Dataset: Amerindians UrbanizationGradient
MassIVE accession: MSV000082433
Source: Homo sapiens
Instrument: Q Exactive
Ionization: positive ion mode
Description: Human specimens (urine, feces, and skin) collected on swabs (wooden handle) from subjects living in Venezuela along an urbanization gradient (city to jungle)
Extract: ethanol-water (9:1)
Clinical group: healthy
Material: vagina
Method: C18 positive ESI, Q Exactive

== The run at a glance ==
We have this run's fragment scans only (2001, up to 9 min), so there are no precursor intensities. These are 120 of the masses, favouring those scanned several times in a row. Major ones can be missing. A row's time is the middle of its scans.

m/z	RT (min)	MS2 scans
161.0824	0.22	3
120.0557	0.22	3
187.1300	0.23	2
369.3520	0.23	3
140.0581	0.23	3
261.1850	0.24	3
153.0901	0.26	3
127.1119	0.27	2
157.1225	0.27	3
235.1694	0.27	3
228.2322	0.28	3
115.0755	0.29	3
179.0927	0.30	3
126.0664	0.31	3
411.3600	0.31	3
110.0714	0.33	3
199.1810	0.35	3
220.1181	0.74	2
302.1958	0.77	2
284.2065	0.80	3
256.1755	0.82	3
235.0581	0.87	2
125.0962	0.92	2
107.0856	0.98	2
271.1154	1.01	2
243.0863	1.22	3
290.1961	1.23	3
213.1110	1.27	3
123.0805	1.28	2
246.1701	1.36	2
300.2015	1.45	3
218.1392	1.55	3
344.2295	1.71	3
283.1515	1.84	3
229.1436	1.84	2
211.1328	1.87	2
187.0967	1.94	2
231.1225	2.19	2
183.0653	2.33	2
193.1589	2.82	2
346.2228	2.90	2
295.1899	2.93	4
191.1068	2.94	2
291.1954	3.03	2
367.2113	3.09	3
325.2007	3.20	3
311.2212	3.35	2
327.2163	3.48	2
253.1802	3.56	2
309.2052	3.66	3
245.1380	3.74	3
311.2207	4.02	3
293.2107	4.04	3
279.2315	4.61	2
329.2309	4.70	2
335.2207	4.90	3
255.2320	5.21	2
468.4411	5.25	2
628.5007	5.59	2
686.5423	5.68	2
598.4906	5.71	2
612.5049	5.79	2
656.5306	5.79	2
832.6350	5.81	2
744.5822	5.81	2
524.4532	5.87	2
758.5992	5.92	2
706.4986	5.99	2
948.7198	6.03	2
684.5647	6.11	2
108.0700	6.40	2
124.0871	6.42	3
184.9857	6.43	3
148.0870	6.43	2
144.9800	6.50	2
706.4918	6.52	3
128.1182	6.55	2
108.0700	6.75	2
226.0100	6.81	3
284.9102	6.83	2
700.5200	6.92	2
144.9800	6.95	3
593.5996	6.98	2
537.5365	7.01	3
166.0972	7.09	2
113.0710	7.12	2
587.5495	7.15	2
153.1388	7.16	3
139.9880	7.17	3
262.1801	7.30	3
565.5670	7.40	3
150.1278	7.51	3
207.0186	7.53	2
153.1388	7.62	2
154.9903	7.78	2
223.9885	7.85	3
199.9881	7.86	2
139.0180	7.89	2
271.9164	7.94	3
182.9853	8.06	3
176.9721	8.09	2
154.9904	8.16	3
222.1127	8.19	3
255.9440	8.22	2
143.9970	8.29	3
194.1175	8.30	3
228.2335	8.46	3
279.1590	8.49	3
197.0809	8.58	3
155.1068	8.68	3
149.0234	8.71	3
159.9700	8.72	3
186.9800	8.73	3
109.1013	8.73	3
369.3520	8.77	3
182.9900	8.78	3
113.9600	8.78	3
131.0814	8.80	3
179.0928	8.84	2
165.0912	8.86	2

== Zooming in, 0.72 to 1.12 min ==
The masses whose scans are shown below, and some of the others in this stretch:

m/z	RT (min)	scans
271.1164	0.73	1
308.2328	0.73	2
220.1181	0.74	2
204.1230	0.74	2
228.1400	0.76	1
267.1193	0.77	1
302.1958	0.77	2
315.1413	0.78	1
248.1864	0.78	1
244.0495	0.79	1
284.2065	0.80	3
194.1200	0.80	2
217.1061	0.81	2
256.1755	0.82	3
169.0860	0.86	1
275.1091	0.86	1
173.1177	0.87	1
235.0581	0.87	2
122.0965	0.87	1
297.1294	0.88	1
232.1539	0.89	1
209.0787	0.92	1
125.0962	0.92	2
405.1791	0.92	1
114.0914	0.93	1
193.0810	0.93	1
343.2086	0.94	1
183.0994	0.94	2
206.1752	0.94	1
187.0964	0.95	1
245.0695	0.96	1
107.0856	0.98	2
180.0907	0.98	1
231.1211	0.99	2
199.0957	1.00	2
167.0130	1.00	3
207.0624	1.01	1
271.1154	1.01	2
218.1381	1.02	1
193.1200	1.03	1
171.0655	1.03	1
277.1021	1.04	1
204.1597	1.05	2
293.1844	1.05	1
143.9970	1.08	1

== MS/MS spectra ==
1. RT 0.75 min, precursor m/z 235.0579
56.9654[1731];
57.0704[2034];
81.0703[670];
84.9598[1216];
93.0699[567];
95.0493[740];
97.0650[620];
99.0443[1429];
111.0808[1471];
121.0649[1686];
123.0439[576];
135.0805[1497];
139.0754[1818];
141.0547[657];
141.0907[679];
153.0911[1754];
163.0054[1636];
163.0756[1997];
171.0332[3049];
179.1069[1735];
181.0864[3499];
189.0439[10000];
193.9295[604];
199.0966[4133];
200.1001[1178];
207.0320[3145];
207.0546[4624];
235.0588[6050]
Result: Best ion formula, uncertain: C10H12NaO5+. A better scan would help confirm this. Much of the strong signal is not assigned to this ion.

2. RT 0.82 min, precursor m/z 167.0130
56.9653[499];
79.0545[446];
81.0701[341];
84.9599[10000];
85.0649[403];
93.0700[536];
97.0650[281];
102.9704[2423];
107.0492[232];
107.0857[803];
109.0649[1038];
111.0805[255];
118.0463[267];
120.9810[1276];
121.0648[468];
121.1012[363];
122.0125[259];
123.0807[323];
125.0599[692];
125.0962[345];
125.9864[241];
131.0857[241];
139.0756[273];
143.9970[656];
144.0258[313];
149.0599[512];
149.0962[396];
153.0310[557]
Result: Reads as calcium adduct ion (CaC5H7N2O2+). A better scan would help confirm this.

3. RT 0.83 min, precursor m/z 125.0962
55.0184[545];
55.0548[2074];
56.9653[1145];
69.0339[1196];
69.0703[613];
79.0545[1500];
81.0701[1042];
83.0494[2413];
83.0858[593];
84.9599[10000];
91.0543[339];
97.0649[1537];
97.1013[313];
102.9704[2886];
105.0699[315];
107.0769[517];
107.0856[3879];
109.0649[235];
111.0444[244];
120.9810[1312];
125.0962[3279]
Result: Best ion formula, uncertain: C8H13O+. Possibly formed in the source.

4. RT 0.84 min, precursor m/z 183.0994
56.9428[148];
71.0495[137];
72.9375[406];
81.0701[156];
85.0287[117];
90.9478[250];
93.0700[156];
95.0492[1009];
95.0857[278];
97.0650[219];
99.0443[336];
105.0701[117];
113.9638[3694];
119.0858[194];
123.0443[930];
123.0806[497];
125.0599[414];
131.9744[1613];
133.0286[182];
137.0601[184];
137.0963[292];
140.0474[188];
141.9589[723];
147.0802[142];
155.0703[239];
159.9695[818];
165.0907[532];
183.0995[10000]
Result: Low-mass fragments fit 125.0599 C7H9O2+, 123.0443 C7H7O2+.

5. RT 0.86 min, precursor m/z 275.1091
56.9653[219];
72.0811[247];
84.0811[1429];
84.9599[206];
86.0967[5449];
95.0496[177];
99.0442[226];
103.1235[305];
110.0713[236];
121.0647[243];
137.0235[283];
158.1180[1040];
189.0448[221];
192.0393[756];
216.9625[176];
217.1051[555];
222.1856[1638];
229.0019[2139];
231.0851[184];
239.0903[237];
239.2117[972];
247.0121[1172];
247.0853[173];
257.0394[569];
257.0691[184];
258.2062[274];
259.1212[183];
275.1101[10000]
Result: No annotation.

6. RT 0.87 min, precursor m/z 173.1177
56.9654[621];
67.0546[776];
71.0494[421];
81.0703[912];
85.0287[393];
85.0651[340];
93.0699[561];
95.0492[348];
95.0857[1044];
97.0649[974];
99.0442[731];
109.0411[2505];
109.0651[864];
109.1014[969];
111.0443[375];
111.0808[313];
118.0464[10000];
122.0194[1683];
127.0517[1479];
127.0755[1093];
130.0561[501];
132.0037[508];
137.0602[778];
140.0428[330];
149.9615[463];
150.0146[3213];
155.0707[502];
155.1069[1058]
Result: Likely formula C9H16O3 ([M+H]+, ion C9H17O3+). Much of the strong signal is not assigned to this ion.

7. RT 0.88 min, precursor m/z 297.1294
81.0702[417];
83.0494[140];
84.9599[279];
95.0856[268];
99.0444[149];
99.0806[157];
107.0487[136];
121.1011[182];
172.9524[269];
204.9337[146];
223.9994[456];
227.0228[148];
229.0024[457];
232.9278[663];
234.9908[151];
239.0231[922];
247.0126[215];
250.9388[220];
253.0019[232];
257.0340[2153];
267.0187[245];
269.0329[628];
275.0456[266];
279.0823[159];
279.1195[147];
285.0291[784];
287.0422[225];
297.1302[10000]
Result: Reads as inorganic or metal-containing ion. A better scan would help confirm this.

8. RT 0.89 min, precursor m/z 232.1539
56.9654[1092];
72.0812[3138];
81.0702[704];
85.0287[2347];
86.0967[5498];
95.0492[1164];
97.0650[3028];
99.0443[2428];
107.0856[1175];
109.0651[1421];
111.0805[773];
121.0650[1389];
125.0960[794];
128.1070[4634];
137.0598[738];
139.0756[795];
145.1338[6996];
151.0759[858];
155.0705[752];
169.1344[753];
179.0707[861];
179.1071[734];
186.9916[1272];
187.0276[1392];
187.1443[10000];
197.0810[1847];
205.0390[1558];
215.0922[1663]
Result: Composition C11H22NO4+; not identified further. A better scan would help confirm this.
Peak formulas, by exact mass:
m/z 179.1071 C11H15O2+ loss of 2 H2O + NH3
m/z 155.0705 C8H11O3+
m/z 151.0759 C9H11O2+
m/z 139.0756 C8H11O2+
m/z 137.0598 C8H9O2+
m/z 121.0650 C8H9O+
m/z 111.0805 C7H11O+
m/z 109.0651 C7H9O+
m/z 107.0856 C8H11+
m/z 99.0443 C5H7O2+
m/z 97.0650 C6H9O+
m/z 95.0492 C6H7O+
m/z 85.0287 C4H5O2+
m/z 81.0702 C6H9+

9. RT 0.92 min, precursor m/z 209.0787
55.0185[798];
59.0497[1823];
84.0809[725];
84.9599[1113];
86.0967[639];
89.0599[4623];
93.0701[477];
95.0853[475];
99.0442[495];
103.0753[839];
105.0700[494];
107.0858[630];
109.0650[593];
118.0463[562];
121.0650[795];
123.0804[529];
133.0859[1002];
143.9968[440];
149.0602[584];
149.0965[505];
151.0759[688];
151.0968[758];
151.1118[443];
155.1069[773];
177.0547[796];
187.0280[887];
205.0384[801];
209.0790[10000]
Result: Low-mass fragments fit 109.0650 C7H9O+, 107.0858 C8H11+, 99.0442 C5H7O2+, 95.0853 C7H11+, 93.0701 C7H9+, 89.0599 C4H9O2+, 59.0497 C3H7O+, 55.0185 C3H3O+. Possible markers: 89.0599 (polyethylene glycol unit).

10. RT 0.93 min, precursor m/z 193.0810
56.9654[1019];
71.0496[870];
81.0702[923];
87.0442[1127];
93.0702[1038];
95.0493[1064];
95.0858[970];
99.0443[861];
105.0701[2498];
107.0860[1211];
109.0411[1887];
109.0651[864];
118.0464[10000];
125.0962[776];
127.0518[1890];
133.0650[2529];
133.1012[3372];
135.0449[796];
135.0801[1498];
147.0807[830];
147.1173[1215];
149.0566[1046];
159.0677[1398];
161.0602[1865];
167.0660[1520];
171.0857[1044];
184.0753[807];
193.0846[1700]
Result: Low-mass fragments fit 133.1012 C10H13+, 107.0860 C8H11+, 105.0701 C8H9+, 93.0702 C7H9+, 87.0442 C4H7O2+, 81.0702 C6H9+.

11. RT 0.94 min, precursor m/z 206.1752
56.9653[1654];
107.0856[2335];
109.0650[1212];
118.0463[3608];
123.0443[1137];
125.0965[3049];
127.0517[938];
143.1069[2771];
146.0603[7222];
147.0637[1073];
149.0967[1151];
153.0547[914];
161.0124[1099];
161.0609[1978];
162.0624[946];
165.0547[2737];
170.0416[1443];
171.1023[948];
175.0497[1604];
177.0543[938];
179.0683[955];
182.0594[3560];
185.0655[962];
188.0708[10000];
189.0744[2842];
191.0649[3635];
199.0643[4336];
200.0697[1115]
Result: Best ion formula, uncertain: C10H24NO3+. Much of the strong signal is not assigned to this ion.

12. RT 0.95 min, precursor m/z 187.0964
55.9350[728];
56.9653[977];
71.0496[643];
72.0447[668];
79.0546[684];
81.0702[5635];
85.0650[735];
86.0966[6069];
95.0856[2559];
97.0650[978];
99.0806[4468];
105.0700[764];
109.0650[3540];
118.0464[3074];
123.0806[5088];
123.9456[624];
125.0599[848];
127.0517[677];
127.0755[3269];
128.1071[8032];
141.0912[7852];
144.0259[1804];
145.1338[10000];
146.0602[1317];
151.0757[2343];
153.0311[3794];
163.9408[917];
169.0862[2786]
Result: Losses from the precursor: H2O to 169.0862, 2 H2O to 151.0757, CH2O2 to 141.0912, C2H4O2 to 127.0755. Low-mass fragments fit 141.0912 C8H13O2+, 127.0755 C7H11O2+, 125.0599 C7H9O2+, 109.0650 C7H9O+, 99.0806 C6H11O+, 97.0650 C6H9O+, 95.0856 C7H11+, 85.0650 C5H9O+, 81.0702 C6H9+, 79.0546 C6H7+, 71.0496 C4H7O+.

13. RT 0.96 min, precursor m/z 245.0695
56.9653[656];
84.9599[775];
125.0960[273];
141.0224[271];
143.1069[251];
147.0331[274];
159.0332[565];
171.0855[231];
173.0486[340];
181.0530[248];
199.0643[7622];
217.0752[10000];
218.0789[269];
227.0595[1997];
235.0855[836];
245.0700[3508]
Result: Reads as metal adduct ion.

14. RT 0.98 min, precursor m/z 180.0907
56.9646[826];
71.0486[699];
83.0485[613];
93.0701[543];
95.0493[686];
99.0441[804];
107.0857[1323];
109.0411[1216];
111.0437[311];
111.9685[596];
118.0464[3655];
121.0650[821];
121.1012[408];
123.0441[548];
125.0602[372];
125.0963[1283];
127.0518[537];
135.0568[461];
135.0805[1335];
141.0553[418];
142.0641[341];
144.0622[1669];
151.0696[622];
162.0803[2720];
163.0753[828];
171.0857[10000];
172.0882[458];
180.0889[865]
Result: Losses from the precursor: H2O to 162.0803. Low-mass fragments fit 123.0441 C7H7O2+, 121.0650 C8H9O+, 107.0857 C8H11+.

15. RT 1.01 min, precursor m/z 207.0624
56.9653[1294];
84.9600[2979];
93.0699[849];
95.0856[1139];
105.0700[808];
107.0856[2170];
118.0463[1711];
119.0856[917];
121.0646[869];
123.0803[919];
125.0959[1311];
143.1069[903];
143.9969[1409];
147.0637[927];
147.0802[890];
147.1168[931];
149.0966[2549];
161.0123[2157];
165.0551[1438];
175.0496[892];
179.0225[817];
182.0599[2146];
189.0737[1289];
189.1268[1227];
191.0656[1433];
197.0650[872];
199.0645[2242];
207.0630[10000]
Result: Best ion formula, uncertain: C9H12NaO4+. This ion alone may not settle the call. Much of the strong signal is not assigned to this ion.

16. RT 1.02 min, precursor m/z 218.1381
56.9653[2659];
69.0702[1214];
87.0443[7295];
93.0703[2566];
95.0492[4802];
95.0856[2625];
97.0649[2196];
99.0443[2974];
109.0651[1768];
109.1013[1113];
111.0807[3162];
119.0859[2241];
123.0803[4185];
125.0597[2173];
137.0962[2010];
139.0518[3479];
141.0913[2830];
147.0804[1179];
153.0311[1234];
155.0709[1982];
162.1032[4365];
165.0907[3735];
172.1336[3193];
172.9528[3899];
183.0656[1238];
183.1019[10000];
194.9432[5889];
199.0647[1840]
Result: Best ion formula, uncertain: C10H20NO4+.
Peak formulas, by exact mass:
m/z 183.1019 C10H15O3+ loss of H2O + NH3
m/z 172.1336 C9H18NO2+ loss of CH2O2
m/z 165.0907 C10H13O2+ loss of 2 H2O + NH3
m/z 155.0709 C8H11O3+
m/z 147.0804 C10H11O+
m/z 141.0913 C8H13O2+ loss of C2H7NO2
m/z 137.0962 C9H13O+
m/z 125.0597 C7H9O2+
m/z 119.0859 C9H11+
m/z 111.0807 C7H11O+
m/z 109.1013 C8H13+
m/z 109.0651 C7H9O+
m/z 99.0443 C5H7O2+
m/z 97.0649 C6H9O+
m/z 95.0856 C7H11+
m/z 95.0492 C6H7O+
m/z 93.0703 C7H9+
m/z 87.0443 C4H7O2+
m/z 69.0702 C5H9+

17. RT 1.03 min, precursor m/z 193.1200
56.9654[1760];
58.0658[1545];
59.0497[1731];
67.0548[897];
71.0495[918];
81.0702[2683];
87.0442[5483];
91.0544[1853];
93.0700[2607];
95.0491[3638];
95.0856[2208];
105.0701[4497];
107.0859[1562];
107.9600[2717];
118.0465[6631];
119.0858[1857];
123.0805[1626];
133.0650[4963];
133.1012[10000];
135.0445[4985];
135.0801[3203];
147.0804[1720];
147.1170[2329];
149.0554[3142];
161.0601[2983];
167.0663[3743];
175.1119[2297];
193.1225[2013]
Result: Best ion formula, uncertain: C10H18NaO2+. The call may need more than this one scan.

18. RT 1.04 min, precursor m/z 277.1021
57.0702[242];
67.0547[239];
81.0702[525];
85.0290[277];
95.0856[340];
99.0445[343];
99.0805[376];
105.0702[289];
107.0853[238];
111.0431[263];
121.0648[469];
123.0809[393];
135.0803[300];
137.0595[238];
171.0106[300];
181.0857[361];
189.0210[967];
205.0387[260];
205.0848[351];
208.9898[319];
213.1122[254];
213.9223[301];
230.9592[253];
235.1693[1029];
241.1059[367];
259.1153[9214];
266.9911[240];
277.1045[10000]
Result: Best ion formula, uncertain: C10H17N2O7+. The call may need more than this one scan.

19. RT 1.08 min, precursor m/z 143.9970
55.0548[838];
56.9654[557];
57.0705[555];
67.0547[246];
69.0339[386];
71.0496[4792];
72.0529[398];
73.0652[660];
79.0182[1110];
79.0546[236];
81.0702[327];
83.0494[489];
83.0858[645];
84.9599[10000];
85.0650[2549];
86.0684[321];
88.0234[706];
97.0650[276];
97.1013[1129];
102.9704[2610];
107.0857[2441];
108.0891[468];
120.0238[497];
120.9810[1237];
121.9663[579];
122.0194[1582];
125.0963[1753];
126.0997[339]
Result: Reads as calcium adduct ion (CaC3H6NO3+).

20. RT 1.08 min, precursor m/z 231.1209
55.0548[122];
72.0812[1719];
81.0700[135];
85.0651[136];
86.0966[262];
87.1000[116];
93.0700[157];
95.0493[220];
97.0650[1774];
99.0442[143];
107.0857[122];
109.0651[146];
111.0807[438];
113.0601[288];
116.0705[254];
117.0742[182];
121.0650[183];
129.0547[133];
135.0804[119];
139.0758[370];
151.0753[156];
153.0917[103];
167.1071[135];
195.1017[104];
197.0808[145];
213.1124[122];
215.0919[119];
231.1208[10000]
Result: Low-mass fragments fit 129.0547 C6H9O3+, 107.0857 C8H11+, 99.0442 C5H7O2+, 93.0700 C7H9+, 86.0966 C5H12N+, 81.0700 C6H9+, 72.0812 C4H10N+, 55.0548 C4H7+.

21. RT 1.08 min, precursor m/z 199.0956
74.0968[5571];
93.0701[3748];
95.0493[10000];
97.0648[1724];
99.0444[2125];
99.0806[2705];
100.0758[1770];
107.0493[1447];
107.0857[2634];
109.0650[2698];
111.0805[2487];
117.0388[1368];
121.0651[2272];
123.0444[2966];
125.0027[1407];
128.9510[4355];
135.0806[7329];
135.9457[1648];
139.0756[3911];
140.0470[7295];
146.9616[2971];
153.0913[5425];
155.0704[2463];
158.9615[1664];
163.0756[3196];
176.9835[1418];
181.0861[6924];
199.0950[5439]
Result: Losses from the precursor: H2O to 181.0861, CH2O2 to 153.0913, C2H4O2 to 139.0756, CH2O2 + H2O to 135.0806. Low-mass fragments fit 155.0704 C8H11O3+, 135.0806 C9H11O+, 123.0444 C7H7O2+, 121.0651 C8H9O+, 111.0805 C7H11O+, 109.0650 C7H9O+, 107.0857 C8H11+, 107.0493 C7H7O+, 99.0806 C6H11O+, 99.0444 C5H7O2+, 97.0648 C6H9O+, 95.0493 C6H7O+, 93.0701 C7H9+.

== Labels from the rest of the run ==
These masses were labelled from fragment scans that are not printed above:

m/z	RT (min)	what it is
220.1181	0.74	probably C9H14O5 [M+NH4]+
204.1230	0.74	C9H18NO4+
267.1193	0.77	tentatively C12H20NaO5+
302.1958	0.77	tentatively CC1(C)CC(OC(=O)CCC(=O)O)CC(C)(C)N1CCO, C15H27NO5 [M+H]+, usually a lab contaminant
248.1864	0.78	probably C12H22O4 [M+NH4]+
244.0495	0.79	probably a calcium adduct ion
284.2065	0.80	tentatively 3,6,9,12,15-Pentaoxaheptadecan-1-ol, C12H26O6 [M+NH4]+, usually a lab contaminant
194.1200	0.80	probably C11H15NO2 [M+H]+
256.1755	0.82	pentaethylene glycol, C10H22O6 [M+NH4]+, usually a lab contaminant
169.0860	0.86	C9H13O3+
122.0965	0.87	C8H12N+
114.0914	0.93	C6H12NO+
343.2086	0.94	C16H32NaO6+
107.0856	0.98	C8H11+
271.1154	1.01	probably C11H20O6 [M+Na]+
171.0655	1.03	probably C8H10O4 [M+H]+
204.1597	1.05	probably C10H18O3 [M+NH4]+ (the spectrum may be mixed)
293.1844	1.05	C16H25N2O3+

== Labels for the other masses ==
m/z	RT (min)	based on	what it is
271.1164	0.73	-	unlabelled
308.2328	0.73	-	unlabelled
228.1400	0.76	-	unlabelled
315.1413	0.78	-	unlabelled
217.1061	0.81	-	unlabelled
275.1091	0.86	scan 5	unlabelled
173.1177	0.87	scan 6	probably C9H16O3 [M+H]+ (the spectrum may be mixed)
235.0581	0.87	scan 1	tentatively C10H12NaO5+ (the spectrum may be mixed)
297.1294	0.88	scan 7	probably an inorganic or metal-containing ion
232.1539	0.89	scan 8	probably C11H22NO4+
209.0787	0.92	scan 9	unlabelled
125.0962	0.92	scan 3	tentatively C8H13O+
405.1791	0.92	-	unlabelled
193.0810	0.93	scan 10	unlabelled
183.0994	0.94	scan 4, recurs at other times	unlabelled (perhaps background, or a peak's tail)
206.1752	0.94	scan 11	tentatively C10H24NO3+ (the spectrum may be mixed)
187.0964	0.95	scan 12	unlabelled
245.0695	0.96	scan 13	probably a metal adduct ion
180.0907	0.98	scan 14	unlabelled
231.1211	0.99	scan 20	unlabelled
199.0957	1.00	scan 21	unlabelled
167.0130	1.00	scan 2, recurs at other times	probably a calcium adduct ion (perhaps background, or a peak's tail)
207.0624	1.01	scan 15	tentatively C9H12NaO4+ (the spectrum may be mixed)
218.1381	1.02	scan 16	tentatively C10H20NO4+
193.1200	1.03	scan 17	tentatively C10H18NaO2+
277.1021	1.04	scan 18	tentatively C10H17N2O7+
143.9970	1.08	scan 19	probably a calcium adduct ion